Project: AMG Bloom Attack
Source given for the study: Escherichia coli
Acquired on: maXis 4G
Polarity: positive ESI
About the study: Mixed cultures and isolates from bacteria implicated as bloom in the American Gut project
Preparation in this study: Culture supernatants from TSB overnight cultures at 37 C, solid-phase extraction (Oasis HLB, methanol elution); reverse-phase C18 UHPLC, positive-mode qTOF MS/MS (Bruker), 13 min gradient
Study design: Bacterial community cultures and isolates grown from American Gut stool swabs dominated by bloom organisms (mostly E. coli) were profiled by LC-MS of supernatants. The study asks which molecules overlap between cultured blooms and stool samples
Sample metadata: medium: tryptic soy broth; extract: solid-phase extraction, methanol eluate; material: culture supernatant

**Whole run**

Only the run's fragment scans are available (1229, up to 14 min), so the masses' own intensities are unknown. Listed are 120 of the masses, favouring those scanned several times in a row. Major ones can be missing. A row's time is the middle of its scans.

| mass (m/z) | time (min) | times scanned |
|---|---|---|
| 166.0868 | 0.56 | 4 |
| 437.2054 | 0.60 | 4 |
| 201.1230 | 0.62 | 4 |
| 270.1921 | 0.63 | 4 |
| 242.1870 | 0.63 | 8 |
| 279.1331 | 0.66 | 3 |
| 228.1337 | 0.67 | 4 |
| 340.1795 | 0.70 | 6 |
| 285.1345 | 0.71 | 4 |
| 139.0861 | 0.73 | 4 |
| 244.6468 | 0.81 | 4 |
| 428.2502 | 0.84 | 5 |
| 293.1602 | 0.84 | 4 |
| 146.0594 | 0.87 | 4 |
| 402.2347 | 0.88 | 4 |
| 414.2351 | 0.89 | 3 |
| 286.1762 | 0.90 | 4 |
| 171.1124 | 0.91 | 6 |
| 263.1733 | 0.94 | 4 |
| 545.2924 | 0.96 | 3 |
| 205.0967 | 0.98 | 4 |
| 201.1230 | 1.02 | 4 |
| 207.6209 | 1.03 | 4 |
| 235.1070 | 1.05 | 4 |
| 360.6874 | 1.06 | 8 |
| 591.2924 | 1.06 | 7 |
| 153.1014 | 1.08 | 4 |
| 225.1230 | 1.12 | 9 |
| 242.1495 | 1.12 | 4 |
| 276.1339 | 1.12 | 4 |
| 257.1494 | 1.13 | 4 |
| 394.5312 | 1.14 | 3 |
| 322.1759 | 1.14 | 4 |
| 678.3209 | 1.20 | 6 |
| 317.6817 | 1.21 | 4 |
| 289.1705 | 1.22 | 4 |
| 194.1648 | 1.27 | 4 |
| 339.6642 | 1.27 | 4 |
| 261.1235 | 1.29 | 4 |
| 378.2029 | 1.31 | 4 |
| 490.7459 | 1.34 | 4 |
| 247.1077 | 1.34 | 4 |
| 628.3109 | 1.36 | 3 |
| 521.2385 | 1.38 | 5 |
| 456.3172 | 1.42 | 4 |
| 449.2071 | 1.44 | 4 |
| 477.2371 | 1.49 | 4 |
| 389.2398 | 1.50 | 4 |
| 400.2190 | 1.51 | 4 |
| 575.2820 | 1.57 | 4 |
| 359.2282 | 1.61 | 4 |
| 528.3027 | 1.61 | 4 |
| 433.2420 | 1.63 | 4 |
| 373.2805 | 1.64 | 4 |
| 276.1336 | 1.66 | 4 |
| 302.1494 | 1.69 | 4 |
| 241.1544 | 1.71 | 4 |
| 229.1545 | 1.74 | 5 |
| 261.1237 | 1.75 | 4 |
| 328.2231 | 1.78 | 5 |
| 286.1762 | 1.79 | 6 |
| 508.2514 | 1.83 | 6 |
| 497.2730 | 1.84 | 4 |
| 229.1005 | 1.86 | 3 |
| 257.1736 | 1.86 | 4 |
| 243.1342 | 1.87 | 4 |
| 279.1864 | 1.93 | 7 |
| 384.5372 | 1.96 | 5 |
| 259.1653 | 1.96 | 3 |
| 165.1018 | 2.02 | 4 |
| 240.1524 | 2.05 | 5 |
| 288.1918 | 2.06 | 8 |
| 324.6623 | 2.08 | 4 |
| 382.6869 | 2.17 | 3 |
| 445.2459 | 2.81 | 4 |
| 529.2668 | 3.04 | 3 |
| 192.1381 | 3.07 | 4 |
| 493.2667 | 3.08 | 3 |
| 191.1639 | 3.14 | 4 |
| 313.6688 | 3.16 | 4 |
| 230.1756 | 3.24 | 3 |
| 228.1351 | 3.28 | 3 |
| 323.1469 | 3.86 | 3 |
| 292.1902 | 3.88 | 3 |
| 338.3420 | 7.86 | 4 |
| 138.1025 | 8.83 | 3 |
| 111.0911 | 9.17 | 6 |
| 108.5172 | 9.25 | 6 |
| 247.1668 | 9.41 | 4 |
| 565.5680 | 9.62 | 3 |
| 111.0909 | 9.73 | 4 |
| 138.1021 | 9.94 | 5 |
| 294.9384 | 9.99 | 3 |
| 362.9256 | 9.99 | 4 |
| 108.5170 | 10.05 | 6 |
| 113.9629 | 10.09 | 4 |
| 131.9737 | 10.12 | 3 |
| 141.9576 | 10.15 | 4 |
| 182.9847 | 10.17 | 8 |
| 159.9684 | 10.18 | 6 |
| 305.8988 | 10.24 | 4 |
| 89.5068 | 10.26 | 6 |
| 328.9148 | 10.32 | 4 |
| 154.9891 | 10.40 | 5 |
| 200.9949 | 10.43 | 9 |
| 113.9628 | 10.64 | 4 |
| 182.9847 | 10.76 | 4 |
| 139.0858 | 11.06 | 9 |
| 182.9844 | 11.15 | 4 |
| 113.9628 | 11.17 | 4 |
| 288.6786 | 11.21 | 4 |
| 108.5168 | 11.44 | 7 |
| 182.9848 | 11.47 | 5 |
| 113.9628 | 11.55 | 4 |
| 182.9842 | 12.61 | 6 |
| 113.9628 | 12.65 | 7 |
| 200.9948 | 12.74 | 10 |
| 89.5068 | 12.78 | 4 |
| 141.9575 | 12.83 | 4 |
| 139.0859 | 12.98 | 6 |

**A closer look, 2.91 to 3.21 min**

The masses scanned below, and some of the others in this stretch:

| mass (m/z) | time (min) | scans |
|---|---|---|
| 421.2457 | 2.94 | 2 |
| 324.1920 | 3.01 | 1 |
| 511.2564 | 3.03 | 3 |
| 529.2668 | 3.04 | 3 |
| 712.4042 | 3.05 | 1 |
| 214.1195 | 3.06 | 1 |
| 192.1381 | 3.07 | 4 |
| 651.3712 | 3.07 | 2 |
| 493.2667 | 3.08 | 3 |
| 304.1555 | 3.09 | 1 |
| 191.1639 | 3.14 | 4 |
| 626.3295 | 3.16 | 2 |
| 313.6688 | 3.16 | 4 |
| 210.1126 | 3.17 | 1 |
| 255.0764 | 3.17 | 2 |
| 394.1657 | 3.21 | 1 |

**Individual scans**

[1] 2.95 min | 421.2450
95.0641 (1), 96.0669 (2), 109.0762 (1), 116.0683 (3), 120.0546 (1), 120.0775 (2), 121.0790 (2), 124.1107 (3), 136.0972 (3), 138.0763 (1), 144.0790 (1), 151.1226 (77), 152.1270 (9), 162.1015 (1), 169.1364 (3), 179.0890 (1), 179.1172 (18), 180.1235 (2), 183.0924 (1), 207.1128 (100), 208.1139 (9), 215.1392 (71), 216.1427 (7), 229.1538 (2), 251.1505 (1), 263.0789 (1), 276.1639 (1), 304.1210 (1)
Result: Ion C21H33N4O5+, likely [M+H]+ of C21H32N4O5; structure open.
Peak assignments:
  m/z 151.1226 C9H15N2+
  m/z 179.1172 C10H15N2O+
  m/z 207.1128 C11H15N2O2+
  m/z 215.1392 C10H19N2O3+

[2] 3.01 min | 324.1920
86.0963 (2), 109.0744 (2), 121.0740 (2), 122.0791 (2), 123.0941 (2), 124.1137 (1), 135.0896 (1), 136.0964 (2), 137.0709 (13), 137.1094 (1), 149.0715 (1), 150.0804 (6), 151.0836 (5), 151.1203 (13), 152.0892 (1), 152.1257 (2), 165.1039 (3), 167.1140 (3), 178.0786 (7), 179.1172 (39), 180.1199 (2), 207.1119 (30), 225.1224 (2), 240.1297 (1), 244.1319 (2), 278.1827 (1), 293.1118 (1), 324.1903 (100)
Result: Ion C16H26N3O4+, likely [M+H]+ of C16H25N3O4; structure open.
Peak assignments:
  m/z 86.0963 C5H12N+
  m/z 109.0744 C6H9N2+
  m/z 136.0964 C5H14NO3+ (loss of C11H12N2O)
  m/z 137.0709 C7H9N2O+ (loss of C9H17NO3)
  m/z 179.1172 C10H15N2O+ (loss of C6H11NO3)
  m/z 207.1119 C11H15N2O2+ (loss of C5H11NO2)
  m/z 225.1224 C11H17N2O3+ (loss of C5H9NO)
  m/z 324.1903 C16H26N3O4+ (precursor)

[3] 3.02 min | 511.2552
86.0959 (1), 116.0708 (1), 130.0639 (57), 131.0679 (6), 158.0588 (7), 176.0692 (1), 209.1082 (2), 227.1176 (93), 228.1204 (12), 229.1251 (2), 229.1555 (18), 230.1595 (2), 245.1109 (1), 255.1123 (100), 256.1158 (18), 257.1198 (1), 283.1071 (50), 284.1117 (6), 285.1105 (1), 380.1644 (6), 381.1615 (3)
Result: Ion C27H35N4O6+, likely [M+H]+ of C27H34N4O6; structure open.
Peak assignments:
  m/z 130.0639 C9H8N+
  m/z 158.0588 C10H8NO+
  m/z 227.1176 C14H15N2O+
  m/z 229.1555 C11H21N2O3+
  m/z 255.1123 C15H15N2O2+
  m/z 283.1071 C16H15N2O3+
  m/z 380.1644 C26H22NO2+

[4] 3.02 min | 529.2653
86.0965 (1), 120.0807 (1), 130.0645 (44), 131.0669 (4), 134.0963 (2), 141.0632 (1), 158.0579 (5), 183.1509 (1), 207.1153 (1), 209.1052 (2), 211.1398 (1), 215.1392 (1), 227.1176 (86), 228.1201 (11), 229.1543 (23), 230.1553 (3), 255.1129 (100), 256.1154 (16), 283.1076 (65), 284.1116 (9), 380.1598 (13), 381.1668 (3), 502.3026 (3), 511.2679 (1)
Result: Composition C27H37N4O7+; not identified further. Another ion of the same compound would help confirm this.
Peak assignments:
  m/z 130.0645 C9H8N+
  m/z 227.1176 C14H15N2O+
  m/z 229.1543 C11H21N2O3+
  m/z 255.1129 C15H15N2O2+
  m/z 283.1076 C16H15N2O3+

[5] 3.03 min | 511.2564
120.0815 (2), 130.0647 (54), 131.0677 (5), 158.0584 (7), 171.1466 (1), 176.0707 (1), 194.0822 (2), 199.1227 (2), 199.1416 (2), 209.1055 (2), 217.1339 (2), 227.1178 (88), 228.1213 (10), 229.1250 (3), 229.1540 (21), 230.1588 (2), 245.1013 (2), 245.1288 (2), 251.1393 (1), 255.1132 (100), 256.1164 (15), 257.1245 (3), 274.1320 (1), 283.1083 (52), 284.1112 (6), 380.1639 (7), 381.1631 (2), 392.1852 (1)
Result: Ion C27H35N4O6+, likely [M+H]+ of C27H34N4O6; structure open.
Peak assignments:
  m/z 130.0647 C9H8N+
  m/z 227.1178 C14H15N2O+
  m/z 229.1540 C11H21N2O3+
  m/z 255.1132 C15H15N2O2+
  m/z 283.1083 C16H15N2O3+
  m/z 380.1639 C26H22NO2+

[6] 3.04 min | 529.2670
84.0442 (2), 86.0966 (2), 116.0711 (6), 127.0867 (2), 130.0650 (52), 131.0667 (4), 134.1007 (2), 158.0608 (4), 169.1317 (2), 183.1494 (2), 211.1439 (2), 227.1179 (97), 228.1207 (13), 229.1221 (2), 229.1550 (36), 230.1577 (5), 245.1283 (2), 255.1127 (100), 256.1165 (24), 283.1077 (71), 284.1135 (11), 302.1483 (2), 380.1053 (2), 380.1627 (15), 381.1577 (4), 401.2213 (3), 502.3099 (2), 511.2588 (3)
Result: Composition C27H37N4O7+; not identified further. Another ion of the same compound would help confirm this.
Peak assignments:
  m/z 116.0711 C5H10NO2+
  m/z 130.0650 C9H8N+
  m/z 227.1179 C14H15N2O+
  m/z 229.1550 C11H21N2O3+
  m/z 255.1127 C15H15N2O2+
  m/z 283.1077 C16H15N2O3+

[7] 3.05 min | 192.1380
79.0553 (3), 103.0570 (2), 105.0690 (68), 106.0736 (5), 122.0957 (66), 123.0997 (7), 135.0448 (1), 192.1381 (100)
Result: Ion C12H18NO+, likely [M+H]+ of C12H17NO; structure open.
Peak assignments:
  m/z 79.0553 C6H7+ (loss of C6H11NO)
  m/z 105.0690 C8H9+ (loss of C4H9NO)
  m/z 122.0957 C8H12N+ (loss of C4H6O)
  m/z 192.1381 C12H18NO+ (precursor)
Candidates for C12H17NO [M+H]+, with the chance of each:
  N-Phenethylisobutyramide, CC(C)C(=O)NCCc1ccccc1: 0.24
  C4 0 N-Acyl 2-phenylethylamine, CCCC(=O)NCCc1ccccc1: 0.13
  not listed: 0.63

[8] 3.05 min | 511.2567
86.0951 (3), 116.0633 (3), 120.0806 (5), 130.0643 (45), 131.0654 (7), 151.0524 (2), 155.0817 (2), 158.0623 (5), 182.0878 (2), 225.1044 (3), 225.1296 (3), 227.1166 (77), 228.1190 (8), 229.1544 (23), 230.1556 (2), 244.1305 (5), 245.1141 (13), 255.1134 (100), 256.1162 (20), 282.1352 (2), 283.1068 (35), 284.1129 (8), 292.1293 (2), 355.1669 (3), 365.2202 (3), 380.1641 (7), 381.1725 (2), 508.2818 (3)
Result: Ion C27H35N4O6+, likely [M+H]+ of C27H34N4O6; structure open.
Peak assignments:
  m/z 120.0806 C8H10N+
  m/z 130.0643 C9H8N+
  m/z 227.1166 C14H15N2O+
  m/z 229.1544 C11H21N2O3+
  m/z 255.1134 C15H15N2O2+
  m/z 283.1068 C16H15N2O3+
  m/z 380.1641 C26H22NO2+

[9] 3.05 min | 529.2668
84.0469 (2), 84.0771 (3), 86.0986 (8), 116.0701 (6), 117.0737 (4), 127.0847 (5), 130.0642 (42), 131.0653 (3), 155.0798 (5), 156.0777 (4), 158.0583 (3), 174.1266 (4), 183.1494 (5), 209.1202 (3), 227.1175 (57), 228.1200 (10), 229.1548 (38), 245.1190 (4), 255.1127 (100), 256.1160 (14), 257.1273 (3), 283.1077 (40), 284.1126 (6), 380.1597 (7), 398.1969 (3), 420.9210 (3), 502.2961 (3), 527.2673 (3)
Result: Composition C27H37N4O7+; not identified further. Another ion of the same compound would help confirm this.
Peak assignments:
  m/z 116.0701 C5H10NO2+
  m/z 127.0847 C6H11N2O+
  m/z 130.0642 C9H8N+
  m/z 155.0798 C7H11N2O2+
  m/z 183.1494 C10H19N2O+
  m/z 227.1175 C14H15N2O+
  m/z 229.1548 C11H21N2O3+
  m/z 255.1127 C15H15N2O2+
  m/z 283.1077 C16H15N2O3+

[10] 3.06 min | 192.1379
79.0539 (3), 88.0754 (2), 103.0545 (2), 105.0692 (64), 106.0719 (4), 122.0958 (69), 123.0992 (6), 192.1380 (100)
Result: Ion C12H18NO+, likely [M+H]+ of C12H17NO; structure open.
Peak assignments:
  m/z 79.0539 C6H7+ (loss of C6H11NO)
  m/z 105.0692 C8H9+ (loss of C4H9NO)
  m/z 122.0958 C8H12N+ (loss of C4H6O)
  m/z 192.1380 C12H18NO+ (precursor)
Candidates for C12H17NO [M+H]+, with the chance of each:
  N-Phenethylisobutyramide, CC(C)C(=O)NCCc1ccccc1: 0.24
  C4 0 N-Acyl 2-phenylethylamine, CCCC(=O)NCCc1ccccc1: 0.13
  not listed: 0.63

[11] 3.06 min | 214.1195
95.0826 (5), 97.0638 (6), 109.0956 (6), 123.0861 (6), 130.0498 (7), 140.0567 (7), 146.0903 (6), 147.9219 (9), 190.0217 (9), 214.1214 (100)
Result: Appears at about the same time as scan 7, and together they fit one molecule, C12H17NO, as [M+H]+ there and [M+Na]+ here. That would make the ion C12H17NNaO+.

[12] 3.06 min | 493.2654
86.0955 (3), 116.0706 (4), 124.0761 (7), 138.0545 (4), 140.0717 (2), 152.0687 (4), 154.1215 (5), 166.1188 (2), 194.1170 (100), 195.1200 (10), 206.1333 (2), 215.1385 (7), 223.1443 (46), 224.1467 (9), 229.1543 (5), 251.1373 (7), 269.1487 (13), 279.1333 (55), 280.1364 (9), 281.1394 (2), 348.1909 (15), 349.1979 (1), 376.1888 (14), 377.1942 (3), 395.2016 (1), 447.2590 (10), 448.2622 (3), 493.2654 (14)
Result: Ion C24H37N4O7+, likely [M+H]+ of C24H36N4O7; structure open.
Peak assignments:
  m/z 124.0761 C7H10NO+
  m/z 154.1215 C9H16NO+
  m/z 194.1170 C11H16NO2+
  m/z 215.1385 C10H19N2O3+
  m/z 223.1443 C12H19N2O2+
  m/z 229.1543 C11H21N2O3+
  m/z 251.1373 C13H19N2O3+
  m/z 269.1487 C13H21N2O4+
  m/z 279.1333 C14H19N2O4+
  m/z 348.1909 C18H26N3O4+ (loss of C6H11NO3)
  m/z 447.2590 C23H35N4O5+ (loss of CH2O2)
  m/z 493.2654 C24H37N4O7+ (precursor)

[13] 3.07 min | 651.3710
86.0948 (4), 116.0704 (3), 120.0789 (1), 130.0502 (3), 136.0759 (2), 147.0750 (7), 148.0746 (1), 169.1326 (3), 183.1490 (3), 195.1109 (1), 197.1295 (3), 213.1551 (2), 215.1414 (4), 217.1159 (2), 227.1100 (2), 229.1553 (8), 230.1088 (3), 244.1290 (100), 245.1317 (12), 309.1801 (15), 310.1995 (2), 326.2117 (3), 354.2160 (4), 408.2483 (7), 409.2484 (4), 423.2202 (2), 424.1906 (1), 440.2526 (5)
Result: Ion C31H51N6O9+, likely [M+H]+ of C31H50N6O9; structure open.
Peak assignments:
  m/z 147.0750 C5H11N2O3+
  m/z 215.1414 C15H19O+
  m/z 229.1553 C11H21N2O3+
  m/z 244.1290 C10H18N3O4+

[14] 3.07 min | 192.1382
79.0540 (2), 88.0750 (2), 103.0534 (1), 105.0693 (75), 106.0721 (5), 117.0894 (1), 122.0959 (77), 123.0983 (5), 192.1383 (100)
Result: Ion C12H18NO+, likely [M+H]+ of C12H17NO; structure open.
Peak assignments:
  m/z 105.0693 C8H9+ (loss of C4H9NO)
  m/z 122.0959 C8H12N+ (loss of C4H6O)
  m/z 192.1383 C12H18NO+ (precursor)
Candidates for C12H17NO [M+H]+, with the chance of each:
  N-Phenethylisobutyramide, CC(C)C(=O)NCCc1ccccc1: 0.24
  C4 0 N-Acyl 2-phenylethylamine, CCCC(=O)NCCc1ccccc1: 0.13
  not listed: 0.63

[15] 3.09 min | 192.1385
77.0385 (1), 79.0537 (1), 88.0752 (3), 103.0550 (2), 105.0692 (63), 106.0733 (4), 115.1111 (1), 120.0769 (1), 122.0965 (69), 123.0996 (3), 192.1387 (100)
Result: Ion C12H18NO+, likely [M+H]+ of C12H17NO; structure open.
Peak assignments:
  m/z 88.0752 C4H10NO+ (loss of C8H8)
  m/z 105.0692 C8H9+ (loss of C4H9NO)
  m/z 122.0965 C8H12N+ (loss of C4H6O)
  m/z 192.1387 C12H18NO+ (precursor)
Candidates for C12H17NO [M+H]+, with the chance of each:
  N-Phenethylisobutyramide, CC(C)C(=O)NCCc1ccccc1: 0.24
  C4 0 N-Acyl 2-phenylethylamine, CCCC(=O)NCCc1ccccc1: 0.13
  not listed: 0.63

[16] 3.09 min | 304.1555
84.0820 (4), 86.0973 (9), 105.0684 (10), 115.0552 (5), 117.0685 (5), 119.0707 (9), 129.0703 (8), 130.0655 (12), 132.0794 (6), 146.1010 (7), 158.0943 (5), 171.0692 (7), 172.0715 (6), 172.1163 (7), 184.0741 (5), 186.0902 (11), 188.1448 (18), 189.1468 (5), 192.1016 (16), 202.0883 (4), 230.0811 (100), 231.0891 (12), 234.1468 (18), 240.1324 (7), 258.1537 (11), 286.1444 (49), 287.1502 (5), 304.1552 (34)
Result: Ion C17H22NO4+, likely [M+H]+ of C17H21NO4; structure open.
Peak assignments:
  m/z 86.0973 C5H12N+
  m/z 105.0684 C8H9+ (loss of C9H13NO4)
  m/z 115.0552 C9H7+ (loss of C8H15NO4)
  m/z 117.0685 C9H9+ (loss of C8H13NO4)
  m/z 119.0707 C5H11O3+ (loss of C12H11NO)
  m/z 129.0703 C10H9+ (loss of C7H13NO4)
  m/z 130.0655 C9H8N+ (loss of C8H14O4)
  m/z 132.0794 C9H10N+ (loss of C8H12O4)
  m/z 186.0902 C12H12NO+ (loss of C5H10O3)
  m/z 188.1448 C13H18N+ (loss of C4H4O4)
  m/z 192.1016 C11H14NO2+ (loss of C6H8O2)
  m/z 230.0811 C13H12NO3+ (loss of C4H10O)
  m/z 234.1468 C14H20NO2+ (loss of C3H2O2)
  m/z 286.1444 C17H20NO3+ (loss of H2O)
  m/z 304.1552 C17H22NO4+ (precursor)

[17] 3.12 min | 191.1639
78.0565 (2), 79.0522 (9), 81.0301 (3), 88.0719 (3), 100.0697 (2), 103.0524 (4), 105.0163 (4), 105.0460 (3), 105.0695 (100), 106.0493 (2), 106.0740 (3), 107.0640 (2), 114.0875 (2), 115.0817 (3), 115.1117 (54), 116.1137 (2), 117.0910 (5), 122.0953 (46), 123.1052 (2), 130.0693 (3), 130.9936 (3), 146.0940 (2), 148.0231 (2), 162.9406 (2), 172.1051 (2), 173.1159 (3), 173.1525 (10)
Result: Tentative composition C10H23O3+.

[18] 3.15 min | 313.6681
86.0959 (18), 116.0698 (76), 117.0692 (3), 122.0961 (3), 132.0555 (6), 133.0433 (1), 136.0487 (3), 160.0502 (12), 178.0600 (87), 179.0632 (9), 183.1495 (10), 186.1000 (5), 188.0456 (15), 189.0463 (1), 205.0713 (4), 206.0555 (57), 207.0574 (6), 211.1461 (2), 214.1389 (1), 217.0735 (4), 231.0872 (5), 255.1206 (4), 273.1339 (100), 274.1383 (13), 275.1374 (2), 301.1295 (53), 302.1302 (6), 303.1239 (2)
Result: Low-mass fragments fit 86.0959 C5H12N+. Formula: undetermined. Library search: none.

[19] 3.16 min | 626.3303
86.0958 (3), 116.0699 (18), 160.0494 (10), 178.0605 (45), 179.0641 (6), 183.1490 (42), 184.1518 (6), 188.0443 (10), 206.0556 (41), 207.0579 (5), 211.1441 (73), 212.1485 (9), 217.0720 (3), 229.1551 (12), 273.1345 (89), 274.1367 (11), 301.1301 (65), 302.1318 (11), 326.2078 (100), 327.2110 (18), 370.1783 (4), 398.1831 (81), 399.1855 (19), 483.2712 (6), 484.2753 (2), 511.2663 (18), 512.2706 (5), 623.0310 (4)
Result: Ion C31H44N7O7+, likely [M+H]+ of C31H43N7O7; structure open.
Peak assignments:
  m/z 116.0699 C5H10NO2+
  m/z 160.0494 C8H6N3O+
  m/z 178.0605 C8H8N3O2+
  m/z 183.1490 C10H19N2O+
  m/z 188.0443 C9H6N3O2+
  m/z 206.0556 C9H8N3O3+
  m/z 211.1441 C11H19N2O2+
  m/z 229.1551 C11H21N2O3+
  m/z 398.1831 C20H24N5O4+

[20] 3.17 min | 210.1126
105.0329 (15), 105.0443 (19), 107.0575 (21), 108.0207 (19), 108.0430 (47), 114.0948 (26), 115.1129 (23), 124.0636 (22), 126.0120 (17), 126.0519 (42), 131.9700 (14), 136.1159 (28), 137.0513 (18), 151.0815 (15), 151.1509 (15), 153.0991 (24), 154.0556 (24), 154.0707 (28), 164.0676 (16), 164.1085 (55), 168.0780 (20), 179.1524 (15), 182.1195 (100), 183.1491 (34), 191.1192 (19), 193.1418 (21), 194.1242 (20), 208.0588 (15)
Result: Tentative composition C11H16NO3+. Much of the strong signal is not assigned to this ion.

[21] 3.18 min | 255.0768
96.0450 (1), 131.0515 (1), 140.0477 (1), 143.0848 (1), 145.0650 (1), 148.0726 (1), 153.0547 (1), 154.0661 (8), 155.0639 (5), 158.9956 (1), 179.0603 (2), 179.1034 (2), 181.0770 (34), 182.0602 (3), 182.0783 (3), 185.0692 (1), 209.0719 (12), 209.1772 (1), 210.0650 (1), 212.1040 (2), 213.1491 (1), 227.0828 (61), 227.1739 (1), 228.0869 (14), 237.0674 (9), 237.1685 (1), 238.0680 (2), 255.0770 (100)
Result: Composition C14H11N2O3+; not identified further.
Peak assignments:
  m/z 154.0661 C11H8N+ (loss of C3H3NO3)
  m/z 181.0770 C12H9N2+ (loss of C2H2O3)
  m/z 182.0602 C12H8NO+ (loss of C2H3NO2)
  m/z 209.0719 C13H9N2O+ (loss of CH2O2)
  m/z 227.0828 C13H11N2O2+ (loss of CO)
  m/z 237.0674 C14H9N2O2+ (loss of H2O)
  m/z 255.0770 C14H11N2O3+ (precursor)

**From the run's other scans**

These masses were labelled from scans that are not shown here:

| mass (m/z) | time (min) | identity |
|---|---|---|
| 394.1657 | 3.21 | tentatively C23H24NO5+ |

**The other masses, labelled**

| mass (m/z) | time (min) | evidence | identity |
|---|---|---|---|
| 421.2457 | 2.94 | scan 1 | probably C21H32N4O5 [M+H]+ |
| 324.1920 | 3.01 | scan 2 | probably C16H25N3O4 [M+H]+ |
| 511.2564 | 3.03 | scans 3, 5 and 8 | probably C27H34N4O6 [M+H]+ |
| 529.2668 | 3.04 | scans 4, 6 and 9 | probably C27H37N4O7+ |
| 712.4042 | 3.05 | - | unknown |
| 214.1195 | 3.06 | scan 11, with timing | probably [M+Na]+ of the molecule that gives 192.1381 (C12H17NO) |
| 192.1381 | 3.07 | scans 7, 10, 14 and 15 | probably C12H17NO [M+H]+ |
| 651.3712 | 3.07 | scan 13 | probably C31H50N6O9 [M+H]+ |
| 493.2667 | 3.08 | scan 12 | probably C24H36N4O7 [M+H]+ |
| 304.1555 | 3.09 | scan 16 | probably C17H21NO4 [M+H]+ |
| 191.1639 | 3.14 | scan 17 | tentatively C10H23O3+ |
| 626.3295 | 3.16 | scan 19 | probably C31H43N7O7 [M+H]+ |
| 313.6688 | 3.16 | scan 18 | unknown |
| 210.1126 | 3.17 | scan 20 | tentatively C11H16NO3+ (the spectrum may be mixed) |
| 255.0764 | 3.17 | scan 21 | C14H11N2O3+ |

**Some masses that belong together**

- At 3.07 min, 2 masses probably come from one molecule, C12H17NO: 192.1381 [M+H]+ and 214.1195 [M+Na]+.